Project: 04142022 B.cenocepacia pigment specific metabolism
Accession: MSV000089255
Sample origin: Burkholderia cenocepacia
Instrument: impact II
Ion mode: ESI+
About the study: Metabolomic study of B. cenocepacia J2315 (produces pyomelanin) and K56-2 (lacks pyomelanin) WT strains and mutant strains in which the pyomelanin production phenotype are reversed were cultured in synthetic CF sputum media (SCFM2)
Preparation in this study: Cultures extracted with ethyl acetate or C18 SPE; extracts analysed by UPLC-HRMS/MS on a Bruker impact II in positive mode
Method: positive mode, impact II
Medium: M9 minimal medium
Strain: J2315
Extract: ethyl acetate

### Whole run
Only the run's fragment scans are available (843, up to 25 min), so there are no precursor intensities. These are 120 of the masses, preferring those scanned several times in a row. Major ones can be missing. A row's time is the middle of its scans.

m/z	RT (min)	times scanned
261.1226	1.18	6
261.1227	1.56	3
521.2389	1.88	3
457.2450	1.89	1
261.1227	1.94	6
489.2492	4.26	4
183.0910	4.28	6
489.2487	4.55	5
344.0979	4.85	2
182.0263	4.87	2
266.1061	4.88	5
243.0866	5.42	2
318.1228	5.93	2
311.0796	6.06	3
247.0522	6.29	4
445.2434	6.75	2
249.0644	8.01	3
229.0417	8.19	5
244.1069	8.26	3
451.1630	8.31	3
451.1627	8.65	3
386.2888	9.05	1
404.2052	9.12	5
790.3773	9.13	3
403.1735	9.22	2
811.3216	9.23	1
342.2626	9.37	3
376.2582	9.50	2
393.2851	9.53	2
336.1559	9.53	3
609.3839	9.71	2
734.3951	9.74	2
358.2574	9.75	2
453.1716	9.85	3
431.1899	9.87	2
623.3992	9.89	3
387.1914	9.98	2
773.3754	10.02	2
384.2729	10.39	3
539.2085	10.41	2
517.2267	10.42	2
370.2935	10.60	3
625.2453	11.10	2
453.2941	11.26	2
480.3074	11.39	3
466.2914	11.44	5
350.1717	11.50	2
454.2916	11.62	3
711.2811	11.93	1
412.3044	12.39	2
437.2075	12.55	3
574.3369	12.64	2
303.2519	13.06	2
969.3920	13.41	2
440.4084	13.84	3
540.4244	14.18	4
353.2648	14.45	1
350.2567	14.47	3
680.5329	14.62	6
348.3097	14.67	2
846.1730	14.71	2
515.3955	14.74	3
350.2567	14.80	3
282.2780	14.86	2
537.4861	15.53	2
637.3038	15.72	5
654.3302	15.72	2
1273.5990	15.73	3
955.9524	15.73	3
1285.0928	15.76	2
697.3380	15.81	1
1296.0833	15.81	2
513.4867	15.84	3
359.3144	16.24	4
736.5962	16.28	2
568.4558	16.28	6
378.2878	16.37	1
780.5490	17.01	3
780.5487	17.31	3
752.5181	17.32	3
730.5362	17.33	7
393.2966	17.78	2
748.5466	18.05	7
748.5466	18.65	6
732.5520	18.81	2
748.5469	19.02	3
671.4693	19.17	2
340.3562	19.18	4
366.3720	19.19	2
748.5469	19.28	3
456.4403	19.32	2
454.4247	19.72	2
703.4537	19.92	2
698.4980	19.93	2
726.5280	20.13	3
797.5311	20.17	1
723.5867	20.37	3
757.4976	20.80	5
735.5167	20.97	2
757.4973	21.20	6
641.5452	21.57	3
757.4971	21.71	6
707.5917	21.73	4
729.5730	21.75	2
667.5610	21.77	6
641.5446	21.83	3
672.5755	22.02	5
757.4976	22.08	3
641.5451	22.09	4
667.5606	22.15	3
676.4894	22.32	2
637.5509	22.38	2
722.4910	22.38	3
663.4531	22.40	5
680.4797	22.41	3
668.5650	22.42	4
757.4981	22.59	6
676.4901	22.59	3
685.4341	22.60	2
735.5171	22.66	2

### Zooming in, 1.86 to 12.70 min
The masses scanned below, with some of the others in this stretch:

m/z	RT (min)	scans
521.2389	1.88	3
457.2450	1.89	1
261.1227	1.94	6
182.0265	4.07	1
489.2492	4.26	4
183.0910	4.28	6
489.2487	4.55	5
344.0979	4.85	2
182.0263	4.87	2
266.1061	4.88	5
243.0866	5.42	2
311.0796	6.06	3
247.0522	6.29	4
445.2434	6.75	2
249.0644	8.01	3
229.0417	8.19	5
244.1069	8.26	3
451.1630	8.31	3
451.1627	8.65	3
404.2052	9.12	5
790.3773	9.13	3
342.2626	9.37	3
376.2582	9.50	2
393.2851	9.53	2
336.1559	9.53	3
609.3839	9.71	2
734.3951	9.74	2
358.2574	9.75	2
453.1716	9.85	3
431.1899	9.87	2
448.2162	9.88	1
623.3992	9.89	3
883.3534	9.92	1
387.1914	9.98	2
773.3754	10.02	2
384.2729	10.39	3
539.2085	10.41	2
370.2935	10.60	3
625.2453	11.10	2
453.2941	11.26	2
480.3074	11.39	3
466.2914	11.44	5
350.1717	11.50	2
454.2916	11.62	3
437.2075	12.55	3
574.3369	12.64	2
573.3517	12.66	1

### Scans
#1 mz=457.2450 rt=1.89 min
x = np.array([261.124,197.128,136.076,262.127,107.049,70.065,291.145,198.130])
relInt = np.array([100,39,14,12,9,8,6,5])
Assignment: Tentatively Mabetailiamide, CC(C)C1NC(=O)C2CCCN2C(=O)C(Cc2ccc(O)cc2)NC(=O)C2CCCN2C1=O or a related isomer (C24H32N4O5, [M+H]+). Estimated probability 0.60. Class: Carboxylic acids and derivatives.
Fragment ions:
  70.065 C4H8N+
  107.049 C7H7O+
  136.076 C8H10NO+
  197.128 C10H17N2O2+
  261.124 C14H17N2O3+
  291.145 C14H19N4O3+

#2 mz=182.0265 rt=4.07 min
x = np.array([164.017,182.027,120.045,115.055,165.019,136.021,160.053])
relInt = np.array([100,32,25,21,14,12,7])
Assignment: Losses from the precursor: H2O to 164.017, CH2O2 to 136.021. Candidate ion formulas, none certain: C8H8NO2S+, score 0.75. Top candidate: [M+H]+ of C8H7NO2S. Under C8H8NO2S+: peaks explained: 164.017 C8H6NOS+, 136.021 C7H6NS+, 120.045 C7H6NO+. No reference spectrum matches.

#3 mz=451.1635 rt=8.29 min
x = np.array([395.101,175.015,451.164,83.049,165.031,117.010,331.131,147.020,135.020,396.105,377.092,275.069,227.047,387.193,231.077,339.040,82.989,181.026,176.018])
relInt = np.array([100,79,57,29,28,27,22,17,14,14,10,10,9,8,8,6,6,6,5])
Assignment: Ion formula probably C19H33O8P2+. Estimated probability 0.61.
Fragment ions:
  82.989 H4O3P+
  83.049 C5H7O+
  135.020 C4H8O3P+
  147.020 C5H8O3P+
  165.031 C5H10O4P+
  175.015 C6H8O4P+
  181.026 C5H10O5P+
  231.077 C10H16O4P+
  377.092 C15H23O7P2+ (loss of C4H10O)
  395.101 C15H25O8P2+ (loss of C4H8)
  451.164 precursor

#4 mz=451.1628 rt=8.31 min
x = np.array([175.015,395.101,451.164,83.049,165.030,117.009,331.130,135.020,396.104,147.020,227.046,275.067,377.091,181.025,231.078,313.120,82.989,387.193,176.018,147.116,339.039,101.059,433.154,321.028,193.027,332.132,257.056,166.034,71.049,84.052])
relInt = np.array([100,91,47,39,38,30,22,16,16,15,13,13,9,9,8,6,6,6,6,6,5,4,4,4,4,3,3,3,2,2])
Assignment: Ion formula probably C19H33O8P2+. Estimated probability 0.61.
Fragment ions:
  82.989 H4O3P+
  83.049 C5H7O+
  101.059 C5H9O2+
  135.020 C4H8O3P+
  147.020 C5H8O3P+
  147.116 C11H15+
  165.030 C5H10O4P+
  175.015 C6H8O4P+
  181.025 C5H10O5P+
  193.027 C6H10O5P+
  227.046 C10H12O4P+
  231.078 C10H16O4P+
  313.120 C15H22O5P+
  321.028 C11H15O7P2+
  339.039 C11H17O8P2+
  377.091 C15H23O7P2+ (loss of C4H10O)
  395.101 C15H25O8P2+ (loss of C4H8)
  433.154 C19H31O7P2+ (loss of H2O)
  451.164 precursor

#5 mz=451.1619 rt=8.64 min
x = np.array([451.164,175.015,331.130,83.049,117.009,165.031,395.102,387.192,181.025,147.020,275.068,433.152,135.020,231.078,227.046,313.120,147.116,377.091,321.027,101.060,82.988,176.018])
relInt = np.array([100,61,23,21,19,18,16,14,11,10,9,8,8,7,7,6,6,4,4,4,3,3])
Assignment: Ion formula probably C19H33O8P2+. Estimated probability 0.61.
Fragment ions:
  82.988 H4O3P+
  83.049 C5H7O+
  101.060 C5H9O2+
  135.020 C4H8O3P+
  147.020 C5H8O3P+
  147.116 C11H15+
  165.031 C5H10O4P+
  175.015 C6H8O4P+
  181.025 C5H10O5P+
  227.046 C10H12O4P+
  231.078 C10H16O4P+
  313.120 C15H22O5P+
  321.027 C11H15O7P2+
  377.091 C15H23O7P2+ (loss of C4H10O)
  395.102 C15H25O8P2+ (loss of C4H8)
  433.152 C19H31O7P2+ (loss of H2O)
  451.164 precursor

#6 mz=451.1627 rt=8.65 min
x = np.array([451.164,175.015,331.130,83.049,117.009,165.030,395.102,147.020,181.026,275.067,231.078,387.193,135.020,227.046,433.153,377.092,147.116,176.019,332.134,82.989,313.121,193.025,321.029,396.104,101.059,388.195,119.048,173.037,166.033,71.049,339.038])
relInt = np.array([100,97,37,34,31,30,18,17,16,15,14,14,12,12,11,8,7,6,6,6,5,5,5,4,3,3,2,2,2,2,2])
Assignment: Ion formula probably C19H33O8P2+. Estimated probability 0.61.
Fragment ions:
  82.989 H4O3P+
  83.049 C5H7O+
  135.020 C4H8O3P+
  147.020 C5H8O3P+
  147.116 C11H15+
  165.030 C5H10O4P+
  175.015 C6H8O4P+
  181.026 C5H10O5P+
  193.025 C6H10O5P+
  227.046 C10H12O4P+
  231.078 C10H16O4P+
  321.029 C11H15O7P2+
  377.092 C15H23O7P2+ (loss of C4H10O)
  395.102 C15H25O8P2+ (loss of C4H8)
  433.153 C19H31O7P2+ (loss of H2O)
  451.164 precursor

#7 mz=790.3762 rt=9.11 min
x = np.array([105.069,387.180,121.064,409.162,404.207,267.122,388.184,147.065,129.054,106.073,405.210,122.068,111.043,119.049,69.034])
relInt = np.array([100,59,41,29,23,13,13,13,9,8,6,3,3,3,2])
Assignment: Ion formula probably C44H56NO12+. This ion alone may not settle the call. Estimated probability 0.55.
Fragment ions:
  105.069 C8H9+
  121.064 C8H9O+
  129.054 C6H9O3+
  147.065 C6H11O4+
  267.122 C14H19O5+
  387.180 C22H27O6+
  404.207 C22H30NO6+

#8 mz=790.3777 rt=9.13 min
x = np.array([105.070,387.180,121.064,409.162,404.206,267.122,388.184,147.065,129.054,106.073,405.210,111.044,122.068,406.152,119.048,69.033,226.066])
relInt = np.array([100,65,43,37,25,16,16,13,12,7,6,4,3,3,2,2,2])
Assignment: C44H56NO12+; most likely C22H26O6 as [2M+NH4]+. No structure assigned. This ion alone may not settle the call. Estimated probability 0.90.
Fragment ions:
  105.070 C8H9+
  121.064 C8H9O+
  129.054 C6H9O3+
  147.065 C6H11O4+
  267.122 C14H19O5+
  387.180 C22H27O6+
  404.206 C22H30NO6+
  409.162 C24H25O6+

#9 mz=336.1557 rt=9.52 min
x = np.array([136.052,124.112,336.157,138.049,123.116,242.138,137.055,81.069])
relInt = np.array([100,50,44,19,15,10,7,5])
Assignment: Ion formula probably C15H27ClNO5+. Estimated probability 0.50.
Possible structures for C15H26ClNO5 [M+H]+ (probability):
  CC1(C)CC(OC(=O)CCC(=O)O)CC(C)(C)N1OCCCl (in silico) (15%)
  not listed (85%)
Fragment ions:
  81.069 C6H9+
  123.116 C9H15+
  124.112 C8H14N+
  136.052 C5H11ClNO+
  242.138 C12H20NO4+ (loss of C3H7ClO)
  336.157 precursor

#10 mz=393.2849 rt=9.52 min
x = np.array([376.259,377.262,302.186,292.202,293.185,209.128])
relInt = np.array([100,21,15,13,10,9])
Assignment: [M+NH4]+ of C21H33N3O3; best candidate, uncertain: CC(C)(C)C(=O)Nc1cc(NC(=O)C(C)(C)C)cc(NC(=O)C(C)(C)C)c1. Estimated probability 0.67. Class: Benzene and substituted derivatives.
Possible structures for C21H33N3O3 [M+NH4]+ (probability):
  CC(C)(C)C(=O)Nc1cc(NC(=O)C(C)(C)C)cc(NC(=O)C(C)(C)C)c1 (67%)
  N-[3,5-bis(2-methylbutanoylamino)phenyl]-2-methylbutanamide, CCC(C)C(=O)Nc1cc(NC(=O)C(C)CC)cc(NC(=O)C(C)CC)c1 (5%)
  not listed (28%)
Fragment ions:
  209.128 C11H17N2O2+
  292.202 C16H26N3O2+
  293.185 C16H25N2O3+
  302.186 C19H26O3+•
  376.259 C21H34N3O3+ (loss of NH3)

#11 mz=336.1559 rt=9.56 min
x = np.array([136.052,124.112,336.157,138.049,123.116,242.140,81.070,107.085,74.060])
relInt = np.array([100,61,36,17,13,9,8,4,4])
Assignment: Ion formula probably C15H27ClNO5+. Estimated probability 0.50.
Possible structures for C15H26ClNO5 [M+H]+ (probability):
  CC1(C)CC(OC(=O)CCC(=O)O)CC(C)(C)N1OCCCl (in silico) (15%)
  not listed (85%)
Fragment ions:
  74.060 C3H8NO+
  81.070 C6H9+
  107.085 C8H11+
  123.116 C9H15+
  124.112 C8H14N+
  136.052 C5H11ClNO+
  336.157 precursor

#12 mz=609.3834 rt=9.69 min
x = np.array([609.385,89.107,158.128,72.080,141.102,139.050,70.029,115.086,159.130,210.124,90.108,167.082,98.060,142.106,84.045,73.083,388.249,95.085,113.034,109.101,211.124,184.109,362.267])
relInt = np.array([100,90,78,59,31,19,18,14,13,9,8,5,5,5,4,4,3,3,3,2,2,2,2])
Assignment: By mass alone: 158.128 C7H16N3O+, 141.102 C7H13N2O+, 139.050 C6H7N2O2+, 115.086 C5H11N2O+, 98.060 C5H8NO+, 89.107 C4H13N2+, 72.080 C4H10N+, 70.029 C3H4NO+. Candidate ion formulas, none certain: C31H53N4O8+, score 0.17. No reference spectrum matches.

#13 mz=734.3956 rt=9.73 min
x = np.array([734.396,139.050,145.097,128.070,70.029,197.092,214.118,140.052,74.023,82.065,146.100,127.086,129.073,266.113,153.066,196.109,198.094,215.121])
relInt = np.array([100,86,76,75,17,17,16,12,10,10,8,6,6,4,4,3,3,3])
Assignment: By mass alone: 145.097 C6H13N2O2+, 139.050 C6H7N2O2+, 128.070 C6H10NO2+, 127.086 C6H11N2O+, 82.065 C5H8N+, 74.023 C2H4NO2+, 70.029 C3H4NO+. No formula scored well. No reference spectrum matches.

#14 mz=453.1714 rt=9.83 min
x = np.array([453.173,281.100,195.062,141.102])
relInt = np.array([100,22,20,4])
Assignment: Ion formula probably C20H30NaO10+. Estimated probability 0.88.
Possible structures for C20H30O10 [M+Na]+ (probability):
  CC(C)CC1OC(=O)C(C)OC(=O)C(C)OC(=O)COC(=O)C(CC(C)C)OC1=O (in silico) (6%)
  CC(C)CC1OC(=O)COC(=O)C(C(C)C)OC(=O)C(C(C)C)OC(=O)COC1=O (in silico) (3%)
  CC(C)CC1OC(=O)C(C)OC(=O)C(C)OC(=O)C(C(C)C)OC(=O)C(C)OC1=O (in silico) (3%)
  not listed (88%)
Fragment ions:
  195.062 C8H12NaO4+
  281.100 C12H18NaO6+
  453.173 precursor

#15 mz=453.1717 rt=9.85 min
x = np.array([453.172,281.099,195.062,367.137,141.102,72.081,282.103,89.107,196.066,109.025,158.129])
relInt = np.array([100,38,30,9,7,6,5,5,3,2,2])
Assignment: [M+Na]+ of C20H30O10; best candidate, uncertain: CC1CC(=O)OC(C)CC(=O)OC(C)CC(=O)OC(C)CC(=O)OC(C)CC(=O)O1. Estimated probability 0.50. Class: Carboxylic acids and derivatives.
Possible structures for C20H30O10 [M+Na]+ (probability):
  CC1CC(=O)OC(C)CC(=O)OC(C)CC(=O)OC(C)CC(=O)OC(C)CC(=O)O1 (50%)
  CCC1OC(=O)C(CC)OC(=O)C(CC)OC(=O)C(CC)OC(=O)C(CC)OC1=O (4%)
  not listed (46%)
Fragment ions:
  109.025 C4H6NaO2+
  195.062 C8H12NaO4+
  281.099 C12H18NaO6+
  453.172 precursor

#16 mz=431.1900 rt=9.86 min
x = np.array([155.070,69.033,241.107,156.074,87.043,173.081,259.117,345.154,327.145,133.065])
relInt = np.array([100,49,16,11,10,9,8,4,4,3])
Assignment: Comes out with scan 15, and the two masses fit one molecule, C20H30O10, as [M+Na]+ there and [M+H]+ here. [M+H]+ of C20H30O10; best candidate, uncertain: CC1CC(=O)OC(C)CC(=O)OC(C)CC(=O)OC(C)CC(=O)OC(C)CC(=O)O1. Estimated probability 0.56. Class: Carboxylic acids and derivatives.
Possible structures for C20H30O10 [M+H]+ (probability):
  CC1CC(=O)OC(C)CC(=O)OC(C)CC(=O)OC(C)CC(=O)OC(C)CC(=O)O1 (56%)
  not listed (44%)
Fragment ions:
  69.033 C4H5O+
  87.043 C4H7O2+
  155.070 C8H11O3+
  173.081 C8H13O4+
  241.107 C12H17O5+
  259.117 C12H19O6+

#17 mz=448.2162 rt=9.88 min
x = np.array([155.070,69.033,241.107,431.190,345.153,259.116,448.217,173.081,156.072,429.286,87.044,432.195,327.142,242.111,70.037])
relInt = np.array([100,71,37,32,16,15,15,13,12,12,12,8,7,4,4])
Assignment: Comes out with scan 15, and the two masses fit one molecule, C20H30O10, as [M+Na]+ there and [M+NH4]+ here. [M+NH4]+ of C20H30O10; best candidate, uncertain: CC1CC(=O)OC(C)CC(=O)OC(C)CC(=O)OC(C)CC(=O)OC(C)CC(=O)O1. Estimated probability 0.52. Class: Carboxylic acids and derivatives.
Possible structures for C20H30O10 [M+NH4]+ (probability):
  CC1CC(=O)OC(C)CC(=O)OC(C)CC(=O)OC(C)CC(=O)OC(C)CC(=O)O1 (52%)
  not listed (48%)
Fragment ions:
  69.033 C4H5O+
  87.044 C4H7O2+
  155.070 C8H11O3+
  173.081 C8H13O4+
  241.107 C12H17O5+
  259.116 C12H19O6+
  345.153 C16H25O8+
  431.190 C20H31O10+ (loss of NH3)
  448.217 precursor

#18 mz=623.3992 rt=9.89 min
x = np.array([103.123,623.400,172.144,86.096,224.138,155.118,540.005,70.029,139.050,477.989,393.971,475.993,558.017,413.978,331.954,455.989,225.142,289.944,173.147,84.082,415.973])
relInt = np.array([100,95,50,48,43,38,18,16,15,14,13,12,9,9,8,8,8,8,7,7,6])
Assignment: By mass alone: 172.144 C8H18N3O+, 155.118 C8H15N2O+, 139.050 C6H7N2O2+, 103.123 C5H15N2+, 86.096 C5H12N+, 70.029 C3H4NO+. Often a marker: 86.096 (leucine or isoleucine immonium); isomers are possible. Candidate ion formulas, none certain: C32H55N4O8+, score 0.09. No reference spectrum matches.

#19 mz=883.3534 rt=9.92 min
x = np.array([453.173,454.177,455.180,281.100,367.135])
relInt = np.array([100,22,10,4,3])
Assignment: Comes out with scan 15, and the two masses fit one molecule, C20H30O10, as [M+Na]+ there and [2M+Na]+ here. So this ion is probably C40H60NaO20+.
Fragment ions:
  281.100 C12H18NaO6+

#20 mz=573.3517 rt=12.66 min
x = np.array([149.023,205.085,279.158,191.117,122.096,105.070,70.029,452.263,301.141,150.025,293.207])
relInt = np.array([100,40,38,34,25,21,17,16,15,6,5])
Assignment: Ion formula probably C32H49N2O7+. Estimated probability 0.71.
Fragment ions:
  70.029 C3H4NO+
  105.070 C8H9+
  122.096 C8H12N+
  149.023 C8H5O3+
  191.117 C11H15N2O+
  205.085 C12H13O3+
  279.158 C16H23O4+
  293.207 C13H29N2O5+
  452.263 C24H38NO7+

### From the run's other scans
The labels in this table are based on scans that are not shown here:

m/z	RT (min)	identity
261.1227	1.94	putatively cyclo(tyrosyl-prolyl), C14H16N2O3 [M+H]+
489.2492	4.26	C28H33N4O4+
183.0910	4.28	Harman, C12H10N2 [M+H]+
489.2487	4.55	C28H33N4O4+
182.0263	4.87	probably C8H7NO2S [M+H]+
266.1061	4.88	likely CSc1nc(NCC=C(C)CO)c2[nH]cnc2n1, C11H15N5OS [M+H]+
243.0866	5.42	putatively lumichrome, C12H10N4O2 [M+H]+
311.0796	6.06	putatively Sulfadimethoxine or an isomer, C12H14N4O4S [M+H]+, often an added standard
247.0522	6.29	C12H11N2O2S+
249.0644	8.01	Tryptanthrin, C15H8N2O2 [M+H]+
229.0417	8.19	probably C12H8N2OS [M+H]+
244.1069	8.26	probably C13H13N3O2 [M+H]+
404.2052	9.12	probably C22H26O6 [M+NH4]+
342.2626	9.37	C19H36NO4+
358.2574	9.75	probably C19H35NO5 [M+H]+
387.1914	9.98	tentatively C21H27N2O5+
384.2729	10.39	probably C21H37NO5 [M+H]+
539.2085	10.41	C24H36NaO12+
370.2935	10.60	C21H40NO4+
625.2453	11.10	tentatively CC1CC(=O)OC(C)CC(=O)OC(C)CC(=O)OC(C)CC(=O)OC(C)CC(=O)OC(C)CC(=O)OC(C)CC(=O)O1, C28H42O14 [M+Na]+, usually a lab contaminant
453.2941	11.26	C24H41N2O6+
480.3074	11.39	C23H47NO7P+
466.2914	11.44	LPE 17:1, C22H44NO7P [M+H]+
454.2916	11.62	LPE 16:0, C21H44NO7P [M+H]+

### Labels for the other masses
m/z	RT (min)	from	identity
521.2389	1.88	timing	probably [2M+H]+ of the molecule that gives 261.1227 (putatively cyclo(tyrosyl-prolyl))
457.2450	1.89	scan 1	tentatively Mabetailiamide or an isomer, C24H32N4O5 [M+H]+
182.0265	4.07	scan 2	unlabelled
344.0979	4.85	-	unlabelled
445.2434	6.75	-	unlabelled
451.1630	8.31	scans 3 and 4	tentatively C19H33O8P2+
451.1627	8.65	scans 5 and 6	tentatively C19H33O8P2+
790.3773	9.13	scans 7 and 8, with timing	probably [2M+NH4]+ of the molecule that gives 404.2052 (C22H26O6)
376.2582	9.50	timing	probably [M+H]+ of the molecule that gives 393.2851 (C21H33N3O3), usually a lab contaminant
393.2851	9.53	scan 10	tentatively CC(C)(C)C(=O)Nc1cc(NC(=O)C(C)(C)C)cc(NC(=O)C(C)(C)C)c1, C21H33N3O3 [M+NH4]+, usually a lab contaminant
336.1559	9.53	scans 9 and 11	tentatively C15H27ClNO5+
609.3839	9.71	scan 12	unlabelled
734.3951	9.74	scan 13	unlabelled
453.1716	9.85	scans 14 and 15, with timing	probably [M+Na]+ of the molecule that gives 431.1899 (C20H30O10), usually a lab contaminant
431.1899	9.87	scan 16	tentatively CC1CC(=O)OC(C)CC(=O)OC(C)CC(=O)OC(C)CC(=O)OC(C)CC(=O)O1, C20H30O10 [M+H]+, usually a lab contaminant
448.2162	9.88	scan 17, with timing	probably [M+NH4]+ of the molecule that gives 431.1899 (C20H30O10), usually a lab contaminant
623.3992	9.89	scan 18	unlabelled
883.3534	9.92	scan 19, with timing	probably [2M+Na]+ of the molecule that gives 431.1899 (C20H30O10), usually a lab contaminant
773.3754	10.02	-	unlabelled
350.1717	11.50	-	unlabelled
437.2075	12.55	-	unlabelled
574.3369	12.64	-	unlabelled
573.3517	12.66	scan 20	tentatively C32H49N2O7+

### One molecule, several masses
- At 1.94 min, 2 masses probably come from one molecule, putatively cyclo(tyrosyl-prolyl) (C14H16N2O3): 261.1227 [M+H]+ and 521.2389 [2M+H]+.
- At 9.12 min, 2 masses probably come from one molecule, C22H26O6: 404.2052 [M+NH4]+ and 790.3773 [2M+NH4]+.
- At 9.53 min, 2 masses probably come from one molecule, tentatively CC(C)(C)C(=O)Nc1cc(NC(=O)C(C)(C)C)cc(NC(=O)C(C)(C)C)c1 (C21H33N3O3), usually a lab contaminant: 393.2851 [M+NH4]+ and 376.2582 [M+H]+.
- At 9.87 min, 4 masses probably come from one molecule, tentatively CC1CC(=O)OC(C)CC(=O)OC(C)CC(=O)OC(C)CC(=O)OC(C)CC(=O)O1 (C20H30O10), usually a lab contaminant: 431.1899 [M+H]+, 453.1716 [M+Na]+, 448.2162 [M+NH4]+ and 883.3534 [2M+Na]+.